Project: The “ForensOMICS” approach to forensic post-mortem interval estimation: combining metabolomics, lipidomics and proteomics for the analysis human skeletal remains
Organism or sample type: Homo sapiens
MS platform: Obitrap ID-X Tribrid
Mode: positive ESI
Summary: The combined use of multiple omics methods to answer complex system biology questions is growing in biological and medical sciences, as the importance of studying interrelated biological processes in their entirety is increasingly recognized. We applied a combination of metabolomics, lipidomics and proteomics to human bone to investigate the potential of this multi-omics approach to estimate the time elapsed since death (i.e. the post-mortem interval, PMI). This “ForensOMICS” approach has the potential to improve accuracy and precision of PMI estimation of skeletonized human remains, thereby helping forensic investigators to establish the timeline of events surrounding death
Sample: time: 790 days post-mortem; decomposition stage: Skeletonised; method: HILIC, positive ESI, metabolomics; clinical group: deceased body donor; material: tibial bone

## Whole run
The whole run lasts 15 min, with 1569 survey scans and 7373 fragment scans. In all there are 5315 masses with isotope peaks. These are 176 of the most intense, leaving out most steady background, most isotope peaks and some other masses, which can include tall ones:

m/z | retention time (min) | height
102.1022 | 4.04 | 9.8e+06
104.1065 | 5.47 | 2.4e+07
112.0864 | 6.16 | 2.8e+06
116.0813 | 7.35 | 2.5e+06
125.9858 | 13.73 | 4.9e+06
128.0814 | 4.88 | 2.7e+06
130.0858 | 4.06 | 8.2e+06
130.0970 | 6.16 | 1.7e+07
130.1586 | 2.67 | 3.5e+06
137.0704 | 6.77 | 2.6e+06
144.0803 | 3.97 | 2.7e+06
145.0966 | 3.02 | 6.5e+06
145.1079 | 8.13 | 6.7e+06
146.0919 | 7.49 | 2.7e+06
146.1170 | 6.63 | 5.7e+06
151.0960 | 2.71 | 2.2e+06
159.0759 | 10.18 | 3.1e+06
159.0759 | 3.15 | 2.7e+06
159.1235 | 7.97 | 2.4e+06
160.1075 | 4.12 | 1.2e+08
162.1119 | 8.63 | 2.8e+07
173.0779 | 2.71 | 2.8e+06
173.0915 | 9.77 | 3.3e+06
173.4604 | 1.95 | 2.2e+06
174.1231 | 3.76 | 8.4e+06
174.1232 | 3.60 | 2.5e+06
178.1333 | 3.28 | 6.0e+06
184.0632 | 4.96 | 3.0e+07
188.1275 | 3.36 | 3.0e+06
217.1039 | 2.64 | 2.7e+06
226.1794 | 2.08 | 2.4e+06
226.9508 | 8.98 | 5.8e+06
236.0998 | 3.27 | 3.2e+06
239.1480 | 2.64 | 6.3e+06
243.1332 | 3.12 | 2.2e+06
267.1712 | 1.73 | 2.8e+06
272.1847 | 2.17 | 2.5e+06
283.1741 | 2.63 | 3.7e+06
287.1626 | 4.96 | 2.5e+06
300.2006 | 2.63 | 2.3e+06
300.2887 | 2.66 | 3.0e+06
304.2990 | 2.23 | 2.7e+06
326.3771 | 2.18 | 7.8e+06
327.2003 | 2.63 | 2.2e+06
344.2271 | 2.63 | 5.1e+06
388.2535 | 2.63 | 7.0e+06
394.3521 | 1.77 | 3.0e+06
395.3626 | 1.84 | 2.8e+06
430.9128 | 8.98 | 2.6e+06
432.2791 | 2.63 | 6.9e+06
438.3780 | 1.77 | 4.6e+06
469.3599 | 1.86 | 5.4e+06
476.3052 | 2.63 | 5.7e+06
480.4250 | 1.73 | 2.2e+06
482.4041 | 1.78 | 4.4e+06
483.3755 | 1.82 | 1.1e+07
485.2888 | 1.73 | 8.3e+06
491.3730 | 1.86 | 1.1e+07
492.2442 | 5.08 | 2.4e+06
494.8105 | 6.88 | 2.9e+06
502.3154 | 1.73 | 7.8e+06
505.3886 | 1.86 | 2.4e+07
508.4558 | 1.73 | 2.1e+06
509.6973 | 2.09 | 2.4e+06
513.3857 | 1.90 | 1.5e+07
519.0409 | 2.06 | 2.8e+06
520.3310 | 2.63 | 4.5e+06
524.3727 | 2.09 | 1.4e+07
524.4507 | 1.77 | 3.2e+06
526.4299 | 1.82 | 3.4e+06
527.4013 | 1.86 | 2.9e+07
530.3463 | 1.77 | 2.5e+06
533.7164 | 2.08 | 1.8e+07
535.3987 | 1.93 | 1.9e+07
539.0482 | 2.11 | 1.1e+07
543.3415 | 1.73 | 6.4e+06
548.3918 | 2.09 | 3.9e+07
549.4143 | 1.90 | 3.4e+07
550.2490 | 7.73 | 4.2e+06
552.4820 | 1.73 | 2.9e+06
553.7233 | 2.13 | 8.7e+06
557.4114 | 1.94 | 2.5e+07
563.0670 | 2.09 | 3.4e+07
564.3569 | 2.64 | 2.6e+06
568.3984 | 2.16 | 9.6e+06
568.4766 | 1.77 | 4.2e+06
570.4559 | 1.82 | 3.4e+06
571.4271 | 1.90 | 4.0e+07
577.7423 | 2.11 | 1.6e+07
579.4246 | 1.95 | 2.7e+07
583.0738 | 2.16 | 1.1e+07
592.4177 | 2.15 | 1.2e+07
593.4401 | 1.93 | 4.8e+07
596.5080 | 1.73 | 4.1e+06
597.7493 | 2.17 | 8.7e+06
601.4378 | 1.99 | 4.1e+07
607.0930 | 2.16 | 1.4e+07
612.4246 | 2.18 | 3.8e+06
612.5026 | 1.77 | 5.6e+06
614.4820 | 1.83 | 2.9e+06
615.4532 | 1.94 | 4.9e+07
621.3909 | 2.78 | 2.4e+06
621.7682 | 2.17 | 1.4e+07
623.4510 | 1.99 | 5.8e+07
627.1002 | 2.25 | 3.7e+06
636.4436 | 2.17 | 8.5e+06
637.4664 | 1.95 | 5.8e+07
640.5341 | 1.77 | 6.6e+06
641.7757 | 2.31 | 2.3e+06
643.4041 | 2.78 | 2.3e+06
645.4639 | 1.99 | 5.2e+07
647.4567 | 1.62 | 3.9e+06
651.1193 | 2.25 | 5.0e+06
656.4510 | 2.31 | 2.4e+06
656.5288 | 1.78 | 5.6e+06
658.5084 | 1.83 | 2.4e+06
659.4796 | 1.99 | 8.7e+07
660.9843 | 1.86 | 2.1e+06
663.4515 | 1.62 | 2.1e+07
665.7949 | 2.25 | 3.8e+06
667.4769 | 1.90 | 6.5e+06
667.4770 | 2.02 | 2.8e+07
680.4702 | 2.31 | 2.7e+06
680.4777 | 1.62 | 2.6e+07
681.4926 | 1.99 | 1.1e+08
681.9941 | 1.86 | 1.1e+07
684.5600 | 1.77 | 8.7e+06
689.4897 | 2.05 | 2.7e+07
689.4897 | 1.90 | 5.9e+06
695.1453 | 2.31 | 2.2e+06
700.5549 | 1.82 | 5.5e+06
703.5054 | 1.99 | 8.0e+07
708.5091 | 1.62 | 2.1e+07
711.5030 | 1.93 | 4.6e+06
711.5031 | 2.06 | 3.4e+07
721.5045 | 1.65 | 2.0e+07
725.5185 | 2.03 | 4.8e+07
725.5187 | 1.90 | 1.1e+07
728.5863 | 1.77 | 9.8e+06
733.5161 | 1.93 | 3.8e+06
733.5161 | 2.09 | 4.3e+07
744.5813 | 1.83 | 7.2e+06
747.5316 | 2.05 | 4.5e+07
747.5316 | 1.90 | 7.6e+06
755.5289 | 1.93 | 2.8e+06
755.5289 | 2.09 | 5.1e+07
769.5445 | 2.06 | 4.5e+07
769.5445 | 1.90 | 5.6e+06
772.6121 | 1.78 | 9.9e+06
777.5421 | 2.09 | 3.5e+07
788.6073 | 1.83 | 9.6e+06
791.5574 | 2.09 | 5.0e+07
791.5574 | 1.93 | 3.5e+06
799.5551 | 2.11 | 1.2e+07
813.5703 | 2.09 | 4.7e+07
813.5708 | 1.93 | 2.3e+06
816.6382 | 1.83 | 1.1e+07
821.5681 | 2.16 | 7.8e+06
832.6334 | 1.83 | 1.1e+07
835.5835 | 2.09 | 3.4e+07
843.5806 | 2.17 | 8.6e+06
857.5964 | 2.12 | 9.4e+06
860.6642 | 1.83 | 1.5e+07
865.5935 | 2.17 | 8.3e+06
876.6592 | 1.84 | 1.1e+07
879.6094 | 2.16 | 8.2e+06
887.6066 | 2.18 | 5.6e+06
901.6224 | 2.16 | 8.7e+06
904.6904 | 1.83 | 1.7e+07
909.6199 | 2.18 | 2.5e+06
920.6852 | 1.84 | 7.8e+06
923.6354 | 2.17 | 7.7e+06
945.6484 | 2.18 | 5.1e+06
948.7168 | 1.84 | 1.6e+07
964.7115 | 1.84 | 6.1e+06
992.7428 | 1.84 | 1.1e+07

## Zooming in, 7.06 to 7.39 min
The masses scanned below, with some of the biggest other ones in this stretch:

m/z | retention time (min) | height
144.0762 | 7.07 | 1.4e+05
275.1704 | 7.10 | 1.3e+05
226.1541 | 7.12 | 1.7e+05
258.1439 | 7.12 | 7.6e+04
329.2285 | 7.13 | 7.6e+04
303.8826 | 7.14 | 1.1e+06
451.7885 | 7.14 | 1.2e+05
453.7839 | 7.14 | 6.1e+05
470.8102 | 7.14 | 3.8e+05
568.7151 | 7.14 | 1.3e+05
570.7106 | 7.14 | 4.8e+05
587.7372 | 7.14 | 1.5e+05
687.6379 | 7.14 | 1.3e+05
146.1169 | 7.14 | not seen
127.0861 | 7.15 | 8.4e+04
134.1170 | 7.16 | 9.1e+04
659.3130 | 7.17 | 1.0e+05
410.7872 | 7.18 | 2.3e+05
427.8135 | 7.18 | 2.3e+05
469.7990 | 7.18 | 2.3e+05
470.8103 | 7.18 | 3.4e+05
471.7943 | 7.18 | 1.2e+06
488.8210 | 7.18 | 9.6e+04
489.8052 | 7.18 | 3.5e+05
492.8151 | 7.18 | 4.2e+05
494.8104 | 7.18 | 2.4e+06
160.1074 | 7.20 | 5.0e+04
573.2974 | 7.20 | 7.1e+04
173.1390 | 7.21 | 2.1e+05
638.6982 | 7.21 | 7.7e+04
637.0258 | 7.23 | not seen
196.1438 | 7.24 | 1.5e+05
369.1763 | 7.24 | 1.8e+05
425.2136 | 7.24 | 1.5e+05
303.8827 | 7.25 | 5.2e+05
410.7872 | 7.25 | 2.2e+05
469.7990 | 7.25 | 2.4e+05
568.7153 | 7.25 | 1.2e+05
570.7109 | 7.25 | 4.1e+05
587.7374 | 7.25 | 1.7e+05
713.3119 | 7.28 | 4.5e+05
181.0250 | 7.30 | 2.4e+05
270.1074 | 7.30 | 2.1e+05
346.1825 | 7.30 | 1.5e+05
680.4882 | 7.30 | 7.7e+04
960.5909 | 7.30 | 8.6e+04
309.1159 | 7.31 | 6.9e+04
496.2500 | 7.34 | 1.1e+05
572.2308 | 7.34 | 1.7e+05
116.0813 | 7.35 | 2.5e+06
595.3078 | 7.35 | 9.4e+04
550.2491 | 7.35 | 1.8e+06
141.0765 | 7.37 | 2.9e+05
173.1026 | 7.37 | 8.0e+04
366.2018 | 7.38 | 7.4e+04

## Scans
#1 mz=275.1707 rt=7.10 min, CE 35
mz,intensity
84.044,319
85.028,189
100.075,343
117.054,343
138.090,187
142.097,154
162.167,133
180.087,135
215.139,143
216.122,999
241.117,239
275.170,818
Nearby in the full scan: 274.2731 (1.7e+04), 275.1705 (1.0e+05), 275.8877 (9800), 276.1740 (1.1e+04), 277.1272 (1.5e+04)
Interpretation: Ion C11H23N4O4+, likely [M+H]+ of C11H22N4O4; structure open. (p = 0.91).
Assigned peaks: 84.044: C4H6NO+ | 85.028: C4H5O2+ | 100.075: C5H10NO+ | 117.054: C5H9O3+ | 138.090: C8H12NO+ | 142.097: C6H12N3O+ | 216.122: C10H18NO4+ loss of CH5N3 | 275.170: precursor
Possible structures for C11H22N4O4 [M+H]+ (probability): 15% COC(=O)CC(O)CNC(=O)CCCCN=C(N)N (in silico) | 85% not listed

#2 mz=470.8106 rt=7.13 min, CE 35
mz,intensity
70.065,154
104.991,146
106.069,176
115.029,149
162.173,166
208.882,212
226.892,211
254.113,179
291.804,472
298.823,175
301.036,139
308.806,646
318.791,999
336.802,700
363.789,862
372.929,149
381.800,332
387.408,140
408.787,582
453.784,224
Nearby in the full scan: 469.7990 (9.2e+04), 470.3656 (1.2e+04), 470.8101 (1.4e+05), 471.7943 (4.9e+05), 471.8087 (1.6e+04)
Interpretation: Reads as inorganic or metal-containing ion. (p = 0.80)

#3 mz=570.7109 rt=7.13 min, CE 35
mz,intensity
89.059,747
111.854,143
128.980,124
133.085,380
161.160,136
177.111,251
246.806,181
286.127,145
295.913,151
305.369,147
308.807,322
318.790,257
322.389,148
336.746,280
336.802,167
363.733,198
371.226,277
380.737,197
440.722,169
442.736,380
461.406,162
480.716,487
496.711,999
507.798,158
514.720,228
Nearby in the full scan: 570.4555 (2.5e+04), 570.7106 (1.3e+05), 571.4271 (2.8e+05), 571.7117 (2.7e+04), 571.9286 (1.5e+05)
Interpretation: Reads as inorganic or metal-containing ion. (p = 0.80)

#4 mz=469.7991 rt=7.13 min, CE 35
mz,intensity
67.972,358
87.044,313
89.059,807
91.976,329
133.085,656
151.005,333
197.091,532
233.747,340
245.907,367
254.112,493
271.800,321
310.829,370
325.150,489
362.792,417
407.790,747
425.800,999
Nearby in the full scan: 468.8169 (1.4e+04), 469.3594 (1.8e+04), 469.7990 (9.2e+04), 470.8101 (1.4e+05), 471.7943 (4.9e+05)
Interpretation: Reads as inorganic or metal-containing ion. This scan alone may not settle the call. (p = 0.78)

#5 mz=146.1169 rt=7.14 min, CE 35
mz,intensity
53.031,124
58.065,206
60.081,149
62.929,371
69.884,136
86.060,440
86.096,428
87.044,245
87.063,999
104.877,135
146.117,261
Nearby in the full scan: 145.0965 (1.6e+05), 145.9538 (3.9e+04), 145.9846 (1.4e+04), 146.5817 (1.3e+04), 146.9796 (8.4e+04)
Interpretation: Ion formula C7H16NO2+; adduct and structure open. Some main peaks are unassigned, so the spectrum may be mixed.

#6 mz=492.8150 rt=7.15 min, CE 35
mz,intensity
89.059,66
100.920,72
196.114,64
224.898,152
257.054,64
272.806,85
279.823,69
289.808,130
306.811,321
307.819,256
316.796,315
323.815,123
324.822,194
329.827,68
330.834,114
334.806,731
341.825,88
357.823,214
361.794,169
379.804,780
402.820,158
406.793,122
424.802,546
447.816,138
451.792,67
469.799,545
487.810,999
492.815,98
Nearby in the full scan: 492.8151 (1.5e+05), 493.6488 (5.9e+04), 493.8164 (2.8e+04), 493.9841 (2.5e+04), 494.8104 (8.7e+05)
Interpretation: Reads as inorganic or metal-containing ion. (p = 0.80)

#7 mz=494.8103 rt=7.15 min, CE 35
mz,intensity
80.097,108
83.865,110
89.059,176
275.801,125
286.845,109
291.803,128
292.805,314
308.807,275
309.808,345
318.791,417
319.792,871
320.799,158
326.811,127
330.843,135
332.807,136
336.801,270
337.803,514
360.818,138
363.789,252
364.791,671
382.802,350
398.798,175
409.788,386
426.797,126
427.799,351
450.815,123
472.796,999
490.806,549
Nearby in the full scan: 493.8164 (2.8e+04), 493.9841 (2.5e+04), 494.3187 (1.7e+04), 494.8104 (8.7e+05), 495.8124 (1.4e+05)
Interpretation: Reads as inorganic or metal-containing ion. (p = 0.80)

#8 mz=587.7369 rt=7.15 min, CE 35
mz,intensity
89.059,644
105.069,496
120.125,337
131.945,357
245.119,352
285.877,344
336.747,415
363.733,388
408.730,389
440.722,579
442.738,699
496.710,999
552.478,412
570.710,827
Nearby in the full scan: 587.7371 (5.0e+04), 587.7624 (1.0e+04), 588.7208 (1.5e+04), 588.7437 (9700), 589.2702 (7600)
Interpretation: Reads as inorganic or metal-containing ion. (p = 0.65)

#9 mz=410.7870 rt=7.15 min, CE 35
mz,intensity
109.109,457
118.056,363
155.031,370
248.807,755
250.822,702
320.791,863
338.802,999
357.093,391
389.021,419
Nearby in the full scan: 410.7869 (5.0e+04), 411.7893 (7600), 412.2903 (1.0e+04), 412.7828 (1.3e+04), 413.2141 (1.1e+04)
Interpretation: Reads as inorganic or metal-containing ion. This scan alone may not settle the call. (p = 0.78)

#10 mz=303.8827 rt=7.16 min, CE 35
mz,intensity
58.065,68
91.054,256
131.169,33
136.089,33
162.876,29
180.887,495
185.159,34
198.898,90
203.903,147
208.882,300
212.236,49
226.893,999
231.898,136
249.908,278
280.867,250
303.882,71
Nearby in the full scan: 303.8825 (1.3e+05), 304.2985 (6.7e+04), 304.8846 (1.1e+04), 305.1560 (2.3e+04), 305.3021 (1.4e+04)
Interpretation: Reads as inorganic or metal-containing ion. (p = 0.80)

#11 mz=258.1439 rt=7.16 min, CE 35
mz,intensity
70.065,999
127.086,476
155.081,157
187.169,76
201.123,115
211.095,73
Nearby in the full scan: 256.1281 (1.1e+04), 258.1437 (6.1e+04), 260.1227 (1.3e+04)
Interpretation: Ion C11H20N3O4+, likely [M+H]+ of C11H19N3O4; structure open. (p = 0.95).
Assigned peaks: 70.065: C4H8N+ | 127.086: C6H11N2O+ | 155.081: C7H11N2O2+ | 201.123: C9H17N2O3+ loss of C2H3NO
Possible structures for C11H19N3O4 [M+H]+ (probability): 20% CCOC(=O)CNC(=O)C1CCCN1C(=O)CN | 3% COC(=O)C(C)NC(=O)C1CCCN1C(=O)CN (in silico) | 77% not listed

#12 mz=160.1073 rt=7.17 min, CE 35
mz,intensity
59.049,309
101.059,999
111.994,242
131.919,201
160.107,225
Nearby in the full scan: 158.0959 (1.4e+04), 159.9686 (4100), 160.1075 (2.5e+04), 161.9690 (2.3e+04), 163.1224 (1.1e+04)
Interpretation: Tentative composition C6H14N3O2+. (p = 0.51).
Assigned peaks: 59.049: C3H7O+ | 101.059: C5H9O2+ loss of CH5N3 | 160.107: precursor
Possible structures for C6H13N3O2 [M+H]+ (probability): 42% Guanidinobutyric acid methyl ester, COC(=O)CCCNC(=N)N | 58% not listed

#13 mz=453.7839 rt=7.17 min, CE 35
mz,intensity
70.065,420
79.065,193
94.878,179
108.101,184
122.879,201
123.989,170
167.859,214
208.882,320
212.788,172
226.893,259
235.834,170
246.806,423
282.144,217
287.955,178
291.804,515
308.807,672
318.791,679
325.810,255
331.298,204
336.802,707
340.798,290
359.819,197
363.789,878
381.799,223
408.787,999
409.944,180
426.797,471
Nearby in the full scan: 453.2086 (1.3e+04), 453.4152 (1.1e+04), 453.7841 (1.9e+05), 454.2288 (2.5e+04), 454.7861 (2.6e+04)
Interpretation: Reads as inorganic or metal-containing ion. This scan alone may not settle the call. (p = 0.78)

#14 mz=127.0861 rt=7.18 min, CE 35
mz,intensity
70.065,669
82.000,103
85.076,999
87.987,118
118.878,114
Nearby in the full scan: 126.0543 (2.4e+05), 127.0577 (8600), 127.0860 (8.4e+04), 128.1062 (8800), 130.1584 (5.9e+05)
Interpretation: Ion C6H11N2O+, likely [M+H]+ of C6H10N2O; structure open. (p = 0.79).
Assigned peaks: 70.065: C4H8N+ loss of C2H3NO | 85.076: C4H9N2+ loss of C2H2O

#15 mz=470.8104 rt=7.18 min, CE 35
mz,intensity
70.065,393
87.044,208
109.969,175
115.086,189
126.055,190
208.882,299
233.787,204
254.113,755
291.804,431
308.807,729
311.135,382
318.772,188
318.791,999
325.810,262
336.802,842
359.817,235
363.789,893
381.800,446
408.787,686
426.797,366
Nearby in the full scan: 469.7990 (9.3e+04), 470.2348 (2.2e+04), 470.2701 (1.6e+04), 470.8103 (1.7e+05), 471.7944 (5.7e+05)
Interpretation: Reads as inorganic or metal-containing ion. (p = 0.80)

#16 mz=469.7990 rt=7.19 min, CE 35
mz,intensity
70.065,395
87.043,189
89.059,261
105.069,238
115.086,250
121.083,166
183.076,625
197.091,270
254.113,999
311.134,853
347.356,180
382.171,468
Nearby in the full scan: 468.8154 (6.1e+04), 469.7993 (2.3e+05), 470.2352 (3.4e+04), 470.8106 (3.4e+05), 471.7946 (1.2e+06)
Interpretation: Reads as inorganic or metal-containing ion. This scan alone may not settle the call. (p = 0.78)

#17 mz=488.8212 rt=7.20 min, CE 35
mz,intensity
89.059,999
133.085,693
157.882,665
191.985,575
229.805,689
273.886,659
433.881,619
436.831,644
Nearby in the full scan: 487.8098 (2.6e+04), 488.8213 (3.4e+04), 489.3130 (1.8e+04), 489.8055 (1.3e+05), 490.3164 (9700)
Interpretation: Reads as inorganic or metal-containing ion. (p = 0.65)

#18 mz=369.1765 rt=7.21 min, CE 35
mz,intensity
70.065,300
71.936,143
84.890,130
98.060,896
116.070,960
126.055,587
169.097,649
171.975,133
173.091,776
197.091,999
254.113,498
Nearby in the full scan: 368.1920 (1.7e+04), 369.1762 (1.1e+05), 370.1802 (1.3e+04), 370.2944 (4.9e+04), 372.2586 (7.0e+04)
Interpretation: Ion C16H25N4O6+, likely [M+H]+ of C16H24N4O6; structure open. (p = 0.95).
Assigned peaks: 70.065: C4H8N+ | 98.060: C5H8NO+ | 116.070: C5H10NO2+ | 126.055: C6H8NO2+ | 169.097: C8H13N2O2+ | 173.091: C7H13N2O3+ | 197.091: C9H13N2O3+ | 254.113: C11H16N3O4+
Possible structures for C16H24N4O6 [M+H]+ (probability): 22% CC(NC(=O)C1CCCN1C=O)C(=O)NCC(=O)N1CCCC1C(=O)O (in silico) | 78% not listed

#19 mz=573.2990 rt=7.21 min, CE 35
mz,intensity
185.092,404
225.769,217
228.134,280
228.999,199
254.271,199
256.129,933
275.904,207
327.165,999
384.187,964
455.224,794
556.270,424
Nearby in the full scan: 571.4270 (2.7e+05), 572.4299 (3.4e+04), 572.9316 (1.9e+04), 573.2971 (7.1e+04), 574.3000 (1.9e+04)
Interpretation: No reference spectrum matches. No formula scored well.

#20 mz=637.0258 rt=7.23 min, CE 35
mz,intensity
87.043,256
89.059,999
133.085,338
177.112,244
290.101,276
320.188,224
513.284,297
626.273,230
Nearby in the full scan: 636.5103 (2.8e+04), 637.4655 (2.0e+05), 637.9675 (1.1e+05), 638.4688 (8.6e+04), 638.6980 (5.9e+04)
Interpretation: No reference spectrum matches. No formula scored well.

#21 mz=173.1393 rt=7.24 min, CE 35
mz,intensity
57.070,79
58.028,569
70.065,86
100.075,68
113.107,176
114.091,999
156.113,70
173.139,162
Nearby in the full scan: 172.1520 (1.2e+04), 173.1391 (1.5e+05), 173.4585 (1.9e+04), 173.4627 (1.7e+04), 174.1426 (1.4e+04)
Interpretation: Ion C7H17N4O+, likely [M+H]+ of C7H16N4O; structure open. (p = 0.99).
Assigned peaks: 57.070: C4H9+ | 58.028: C2H4NO+ | 70.065: C4H8N+ | 100.075: C5H10NO+ loss of C2H7N3 | 113.107: C6H13N2+ loss of CH4N2O | 114.091: C6H12NO+ loss of CH5N3 | 156.113: C7H14N3O+ loss of NH3 | 173.139: precursor
Possible structures for C7H16N4O [M+H]+ (probability): 43% 5-(diaminomethylideneamino)-N-methylpentanamide, CNC(=O)CCCCN=C(N)N | 57% not listed

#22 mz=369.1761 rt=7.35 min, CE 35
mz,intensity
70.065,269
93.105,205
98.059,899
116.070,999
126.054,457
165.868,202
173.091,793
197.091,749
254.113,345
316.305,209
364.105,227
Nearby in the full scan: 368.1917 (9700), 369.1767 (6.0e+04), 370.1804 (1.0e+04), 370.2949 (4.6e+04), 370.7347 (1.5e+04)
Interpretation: Ion C16H25N4O6+, likely [M+H]+ of C16H24N4O6; structure open. (p = 0.93).
Assigned peaks: 70.065: C4H8N+ | 98.059: C5H8NO+ | 116.070: C5H10NO2+ | 126.054: C6H8NO2+ | 173.091: C7H13N2O3+ | 197.091: C9H13N2O3+ | 254.113: C11H16N3O4+
Possible structures for C16H24N4O6 [M+H]+ (probability): 22% CC(NC(=O)C1CCCN1C=O)C(=O)NCC(=O)N1CCCC1C(=O)O (in silico) | 78% not listed

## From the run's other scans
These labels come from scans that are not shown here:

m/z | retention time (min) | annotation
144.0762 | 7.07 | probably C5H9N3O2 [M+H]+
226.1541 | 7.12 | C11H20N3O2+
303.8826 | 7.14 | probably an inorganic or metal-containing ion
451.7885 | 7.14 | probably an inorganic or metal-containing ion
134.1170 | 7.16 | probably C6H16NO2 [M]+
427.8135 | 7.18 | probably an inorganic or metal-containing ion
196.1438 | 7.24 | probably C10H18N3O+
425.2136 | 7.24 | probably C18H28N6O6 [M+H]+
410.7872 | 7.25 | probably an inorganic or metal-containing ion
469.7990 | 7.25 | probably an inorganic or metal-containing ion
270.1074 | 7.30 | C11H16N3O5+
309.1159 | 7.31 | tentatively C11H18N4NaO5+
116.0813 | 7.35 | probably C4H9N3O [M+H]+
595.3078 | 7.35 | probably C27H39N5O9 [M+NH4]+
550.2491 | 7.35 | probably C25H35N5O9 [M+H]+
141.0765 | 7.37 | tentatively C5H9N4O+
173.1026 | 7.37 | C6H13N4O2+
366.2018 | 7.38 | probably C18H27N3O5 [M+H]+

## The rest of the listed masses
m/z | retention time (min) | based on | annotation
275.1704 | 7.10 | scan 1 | probably C11H22N4O4 [M+H]+
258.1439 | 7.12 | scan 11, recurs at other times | probably C11H19N3O4 [M+H]+ (perhaps background, or a peak's tail)
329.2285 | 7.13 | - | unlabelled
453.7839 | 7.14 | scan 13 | probably an inorganic or metal-containing ion
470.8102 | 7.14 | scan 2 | probably an inorganic or metal-containing ion
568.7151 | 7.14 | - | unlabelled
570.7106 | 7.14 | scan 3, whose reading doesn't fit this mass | unlabelled
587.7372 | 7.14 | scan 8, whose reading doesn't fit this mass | unlabelled
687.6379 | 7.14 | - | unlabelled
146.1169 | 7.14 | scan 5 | probably C7H16NO2+ (the spectrum may be mixed) (not in the survey scan, so doubtful)
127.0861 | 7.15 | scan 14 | probably C6H10N2O [M+H]+
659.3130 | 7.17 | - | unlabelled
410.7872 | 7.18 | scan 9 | probably an inorganic or metal-containing ion
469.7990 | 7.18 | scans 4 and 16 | probably an inorganic or metal-containing ion
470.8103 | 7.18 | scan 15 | probably an inorganic or metal-containing ion
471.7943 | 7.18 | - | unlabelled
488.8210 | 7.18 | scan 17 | probably an inorganic or metal-containing ion
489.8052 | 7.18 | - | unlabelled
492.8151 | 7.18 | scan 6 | probably an inorganic or metal-containing ion
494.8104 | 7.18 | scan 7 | probably an inorganic or metal-containing ion
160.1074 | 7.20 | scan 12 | tentatively C6H14N3O2+
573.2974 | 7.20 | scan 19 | unlabelled
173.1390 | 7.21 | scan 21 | probably C7H16N4O [M+H]+
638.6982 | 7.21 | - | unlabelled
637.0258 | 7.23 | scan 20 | unlabelled
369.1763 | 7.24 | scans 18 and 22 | probably C16H24N4O6 [M+H]+
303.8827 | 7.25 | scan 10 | probably an inorganic or metal-containing ion
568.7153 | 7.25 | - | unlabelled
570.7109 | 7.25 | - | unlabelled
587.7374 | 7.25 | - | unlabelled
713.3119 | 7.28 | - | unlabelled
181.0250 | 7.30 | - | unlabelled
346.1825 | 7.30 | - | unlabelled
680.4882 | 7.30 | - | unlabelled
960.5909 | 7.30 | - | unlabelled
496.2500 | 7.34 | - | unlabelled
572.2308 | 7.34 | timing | probably [M+Na]+ of the molecule that gives 550.2491 (C25H35N5O9)

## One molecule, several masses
- At 7.35 min, 2 masses probably come from one molecule, C25H35N5O9: 550.2491 [M+H]+ and 572.2308 [M+Na]+.